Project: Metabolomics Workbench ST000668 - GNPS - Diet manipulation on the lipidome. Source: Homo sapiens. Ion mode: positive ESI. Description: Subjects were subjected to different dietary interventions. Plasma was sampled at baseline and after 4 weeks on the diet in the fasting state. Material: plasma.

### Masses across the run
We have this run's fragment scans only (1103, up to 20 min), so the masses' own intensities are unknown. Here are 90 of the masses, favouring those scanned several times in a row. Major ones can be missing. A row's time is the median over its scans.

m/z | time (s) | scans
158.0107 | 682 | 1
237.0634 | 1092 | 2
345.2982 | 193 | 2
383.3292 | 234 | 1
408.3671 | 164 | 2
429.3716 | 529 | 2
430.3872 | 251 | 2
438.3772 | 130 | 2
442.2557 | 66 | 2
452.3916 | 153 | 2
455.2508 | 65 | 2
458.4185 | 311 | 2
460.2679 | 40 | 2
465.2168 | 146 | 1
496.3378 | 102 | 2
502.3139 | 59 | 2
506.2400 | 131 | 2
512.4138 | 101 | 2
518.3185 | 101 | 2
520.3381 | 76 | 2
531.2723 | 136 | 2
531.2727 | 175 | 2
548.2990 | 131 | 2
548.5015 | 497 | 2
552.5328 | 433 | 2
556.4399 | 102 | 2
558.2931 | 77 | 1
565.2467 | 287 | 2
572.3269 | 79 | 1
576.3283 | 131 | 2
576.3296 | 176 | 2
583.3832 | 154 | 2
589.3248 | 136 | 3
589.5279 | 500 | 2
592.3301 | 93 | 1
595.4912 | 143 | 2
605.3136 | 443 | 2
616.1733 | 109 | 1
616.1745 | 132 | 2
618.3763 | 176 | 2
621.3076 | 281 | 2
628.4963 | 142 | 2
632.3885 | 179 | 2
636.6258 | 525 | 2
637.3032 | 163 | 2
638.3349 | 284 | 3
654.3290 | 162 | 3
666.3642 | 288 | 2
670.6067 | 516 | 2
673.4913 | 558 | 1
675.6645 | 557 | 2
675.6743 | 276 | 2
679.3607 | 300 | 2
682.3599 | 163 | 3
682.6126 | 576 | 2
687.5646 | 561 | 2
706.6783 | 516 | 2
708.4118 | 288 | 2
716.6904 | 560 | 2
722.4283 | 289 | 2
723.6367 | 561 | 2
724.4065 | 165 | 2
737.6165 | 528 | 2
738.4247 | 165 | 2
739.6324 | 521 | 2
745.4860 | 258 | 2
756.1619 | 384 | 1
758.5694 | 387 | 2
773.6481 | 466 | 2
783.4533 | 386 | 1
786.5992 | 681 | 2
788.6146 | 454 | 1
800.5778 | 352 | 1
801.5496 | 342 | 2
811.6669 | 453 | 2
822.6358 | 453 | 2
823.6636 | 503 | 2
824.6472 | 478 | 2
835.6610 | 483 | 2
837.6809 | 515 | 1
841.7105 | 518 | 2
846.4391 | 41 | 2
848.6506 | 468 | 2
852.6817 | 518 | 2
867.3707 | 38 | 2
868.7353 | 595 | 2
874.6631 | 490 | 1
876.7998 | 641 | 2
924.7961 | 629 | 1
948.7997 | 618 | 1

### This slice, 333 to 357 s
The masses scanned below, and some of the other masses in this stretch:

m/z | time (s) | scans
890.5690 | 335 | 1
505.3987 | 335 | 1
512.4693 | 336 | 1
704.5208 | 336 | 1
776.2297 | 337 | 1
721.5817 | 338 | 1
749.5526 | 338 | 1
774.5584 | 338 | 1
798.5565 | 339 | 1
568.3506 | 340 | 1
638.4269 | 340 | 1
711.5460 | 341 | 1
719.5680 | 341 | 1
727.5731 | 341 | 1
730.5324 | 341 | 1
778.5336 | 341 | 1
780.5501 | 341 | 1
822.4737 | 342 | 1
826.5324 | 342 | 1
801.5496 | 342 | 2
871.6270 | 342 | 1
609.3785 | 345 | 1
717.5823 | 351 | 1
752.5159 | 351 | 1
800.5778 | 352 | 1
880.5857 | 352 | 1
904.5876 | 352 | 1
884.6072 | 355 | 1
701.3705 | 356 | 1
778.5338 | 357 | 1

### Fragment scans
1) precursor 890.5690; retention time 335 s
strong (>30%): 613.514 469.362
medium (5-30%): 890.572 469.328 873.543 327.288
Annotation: PI 37:4, C46H81O13P, [M+NH4]+; phosphatidylinositol by its class-specific fragments.
Fragment ions:
- 890.572 C46H85NO13P+ precursor
- 873.543 C46H82O13P+ (NH3 lost)
- 469.362 C24H54O6P+
- 327.288 C20H39O3+

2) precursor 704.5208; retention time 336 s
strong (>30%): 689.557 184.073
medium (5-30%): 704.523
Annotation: Ion formula C38H75NO8P+; adduct and structure open. Much of the strong signal is not assigned to this ion.

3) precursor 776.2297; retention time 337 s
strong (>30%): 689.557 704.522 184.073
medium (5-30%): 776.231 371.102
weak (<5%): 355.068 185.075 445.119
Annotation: Likely siloxane background ion. A better scan would help confirm this. Confidence 0.93.

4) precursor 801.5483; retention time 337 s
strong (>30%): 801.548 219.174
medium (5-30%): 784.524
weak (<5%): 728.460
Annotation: [M+NH4]+ of C48H69N3O6; best candidate, uncertain: Irganox 3114, CC(C)(C)c1cc(Cn2c(=O)n(Cc3cc(C(C)(C)C)c(O)c(C(C)(C)C)c3)c(=O)n(Cc3cc(C(C)(C)C)c(O)c(C(C)(C)C)c3)c2=O)cc(C(C)(C)C)c1O. Confidence 0.65.
Fragment ions:
- 801.548 C48H73N4O6+ precursor
- 784.524 C48H70N3O6+ (NH3 lost)
- 728.460 C44H62N3O6+ (C4H11N lost)
- 219.174 C15H23O+
Chance of each structure for C48H69N3O6 [M+NH4]+:
- Irganox 3114, CC(C)(C)c1cc(Cn2c(=O)n(Cc3cc(C(C)(C)C)c(O)c(C(C)(C)C)c3)c(=O)n(Cc3cc(C(C)(C)C)c(O)c(C(C)(C)C)c3)c2=O)cc(C(C)(C)C)c1O: 0.65
- something else: 0.35

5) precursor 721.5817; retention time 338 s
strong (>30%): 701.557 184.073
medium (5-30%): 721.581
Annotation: Ion formula probably C39H82N2O7P+.

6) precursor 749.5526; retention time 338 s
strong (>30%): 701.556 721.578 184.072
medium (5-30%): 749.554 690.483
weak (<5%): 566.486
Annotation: Ion formula C41H79N2NaO6P+; adduct and structure open. A better scan would help confirm this.

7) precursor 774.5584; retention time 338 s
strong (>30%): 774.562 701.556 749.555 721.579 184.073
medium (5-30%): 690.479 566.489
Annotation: Ion formula probably C42H81NO9P+. A better scan would help confirm this.

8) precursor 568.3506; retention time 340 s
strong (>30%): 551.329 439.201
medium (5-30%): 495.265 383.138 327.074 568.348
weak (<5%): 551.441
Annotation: Likely formula C34H47O4P ([M+NH4]+, ion C34H51NO4P+). Confidence 0.90.
Fragment ions:
- 568.348 C34H51NO4P+ precursor
- 551.329 C34H48O4P+ (NH3 lost)
- 495.265 C30H40O4P+ (C4H11N lost)
- 439.201 C26H32O4P+ (C8H19N lost)
- 383.138 C22H24O4P+ (C12H27N lost)
Chance of each structure for C34H47O4P [M+NH4]+:
- bis(2,4-ditert-butylphenyl) phenyl phosphate, CC(C)(C)c1ccc(OP(=O)(Oc2ccccc2)Oc2ccc(C(C)(C)C)cc2C(C)(C)C)c(C(C)(C)C)c1: 0.22
- CC(C)(C)c1ccc(OP(=O)(Oc2ccc(C(C)(C)C)cc2)Oc2ccc(C(C)(C)C)cc2C(C)(C)C)cc1 (in silico): 0.12
- something else: 0.66

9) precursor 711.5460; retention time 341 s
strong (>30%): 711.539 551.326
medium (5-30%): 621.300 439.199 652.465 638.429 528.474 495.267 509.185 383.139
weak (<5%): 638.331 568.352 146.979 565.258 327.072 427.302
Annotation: Ion formula probably C40H76N2O6P+. A better scan would help confirm this.

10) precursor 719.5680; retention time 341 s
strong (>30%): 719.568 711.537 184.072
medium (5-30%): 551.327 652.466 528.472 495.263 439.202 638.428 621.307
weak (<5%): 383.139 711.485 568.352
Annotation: Ion formula probably C39H80N2O7P+. A better scan would help confirm this. Much of the strong signal is not assigned to this ion.

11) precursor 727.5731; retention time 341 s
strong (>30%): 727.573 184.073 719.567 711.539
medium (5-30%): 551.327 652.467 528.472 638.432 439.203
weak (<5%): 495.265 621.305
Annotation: SM 36:3;O2, C41H79N2O6P, [M+H]+; sphingomyelin by its class-specific fragments.
Fragment ions:
- 727.573 C41H80N2O6P+ precursor
- 711.539 C40H76N2O6P+ (CH4 lost)
- 184.073 C5H15NO4P+

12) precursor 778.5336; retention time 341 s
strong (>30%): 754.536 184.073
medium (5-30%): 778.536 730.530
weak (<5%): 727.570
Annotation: Ion formula probably C44H77NO8P+.

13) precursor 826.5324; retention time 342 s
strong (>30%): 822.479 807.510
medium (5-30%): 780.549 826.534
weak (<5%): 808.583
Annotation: Ion formula C46H78NNaO8P+; adduct and structure open. A better scan would help confirm this.

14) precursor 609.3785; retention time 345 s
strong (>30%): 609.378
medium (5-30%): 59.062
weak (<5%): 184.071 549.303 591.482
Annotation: Ion formula probably C36H54N2O4P+. This ion alone may not settle the call.

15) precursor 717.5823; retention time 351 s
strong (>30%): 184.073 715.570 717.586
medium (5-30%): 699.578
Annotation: A weak lead: SM 35:2;O2, C40H79N2O6P, [M+H]+. The selected precursor is its M+2 isotope peak. Confidence 0.60.

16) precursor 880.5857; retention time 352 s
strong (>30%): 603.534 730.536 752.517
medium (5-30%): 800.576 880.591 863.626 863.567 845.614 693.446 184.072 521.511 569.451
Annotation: Ion formula probably C45H87NO13P+. Confidence 0.71.
Fragment ions:
- 880.591 C45H87NO13P+ precursor
- 863.567 C45H84O13P+ (NH3 lost)
- 730.536 C40H77NO8P+ (C5H10O5 lost)
- 603.534 C39H71O4+
- 569.451 C30H66O7P+
- 184.072 C5H15NO4P+

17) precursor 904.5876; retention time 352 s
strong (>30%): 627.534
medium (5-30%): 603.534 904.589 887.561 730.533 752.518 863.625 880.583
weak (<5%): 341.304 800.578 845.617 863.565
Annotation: Level 3: PI 38:4 | C47H83O13P | [M+NH4]+. Sum composition; the individual chains are not resolved.
Fragment ions:
- 904.589 C47H87NO13P+ precursor
- 887.561 C47H84O13P+ (NH3 lost)
- 800.578 C44H83NO9P+ (C3H4O4 lost)
- 627.534 C41H71O4+
- 603.534 C39H71O4+
- 341.304 C21H41O3+

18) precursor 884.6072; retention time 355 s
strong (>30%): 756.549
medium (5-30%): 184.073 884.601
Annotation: Likely the lipid Hex2Cer 34:1;O2 (C46H87NO13, [M+Na]+). This ion alone may not settle the call. Confidence 0.78.
Fragment ions:
- 884.601 C46H87NNaO13+ precursor
- 756.549 C38H78NO13+ (C8H9Na lost)

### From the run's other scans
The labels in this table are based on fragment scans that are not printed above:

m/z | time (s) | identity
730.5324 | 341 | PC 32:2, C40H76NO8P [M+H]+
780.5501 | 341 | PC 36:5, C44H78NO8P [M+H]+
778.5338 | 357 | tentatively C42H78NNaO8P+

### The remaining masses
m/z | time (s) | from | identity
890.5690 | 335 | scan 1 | PI 37:4, C46H81O13P [M+NH4]+
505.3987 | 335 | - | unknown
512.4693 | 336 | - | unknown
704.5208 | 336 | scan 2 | probably C38H75NO8P+ (the spectrum may be mixed)
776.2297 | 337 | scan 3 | probably a siloxane background ion
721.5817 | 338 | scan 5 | tentatively C39H82N2O7P+
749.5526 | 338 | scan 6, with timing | probably [M+Na]+ of the molecule that gives 727.5731 (SM 36:3;O2)
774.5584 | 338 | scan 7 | tentatively C42H81NO9P+
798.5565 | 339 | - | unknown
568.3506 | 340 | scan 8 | probably C34H47O4P [M+NH4]+
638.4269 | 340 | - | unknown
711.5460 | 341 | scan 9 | tentatively C40H76N2O6P+
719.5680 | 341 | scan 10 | tentatively C39H80N2O7P+ (the spectrum may be mixed)
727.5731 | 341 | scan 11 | SM 36:3;O2, C41H79N2O6P [M+H]+
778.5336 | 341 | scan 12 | tentatively C44H77NO8P+
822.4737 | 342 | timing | probably [M+K]+ of the molecule that gives 801.5496 (tentatively Irganox 3114), usually a lab contaminant
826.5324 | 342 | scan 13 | probably C46H78NNaO8P+
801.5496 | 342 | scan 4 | tentatively Irganox 3114, C48H69N3O6 [M+NH4]+, usually a lab contaminant
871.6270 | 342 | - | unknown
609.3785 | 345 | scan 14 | tentatively C36H54N2O4P+
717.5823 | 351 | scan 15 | perhaps an isotope peak of C40H80N2O6P+
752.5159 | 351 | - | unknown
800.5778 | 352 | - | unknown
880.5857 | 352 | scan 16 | tentatively C45H87NO13P+
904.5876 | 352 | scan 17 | PI 38:4, C47H83O13P [M+NH4]+
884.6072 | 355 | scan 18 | likely Hex2Cer 34:1;O2, C46H87NO13 [M+Na]+
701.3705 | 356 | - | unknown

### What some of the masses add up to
- At 341 s, 2 masses probably come from one molecule, SM 36:3;O2 (C41H79N2O6P): 727.5731 [M+H]+ and 749.5526 [M+Na]+.
- At 342 s, 2 masses probably come from one molecule, tentatively Irganox 3114 (C48H69N3O6), usually a lab contaminant: 801.5496 [M+NH4]+ and 822.4737 [M+K]+.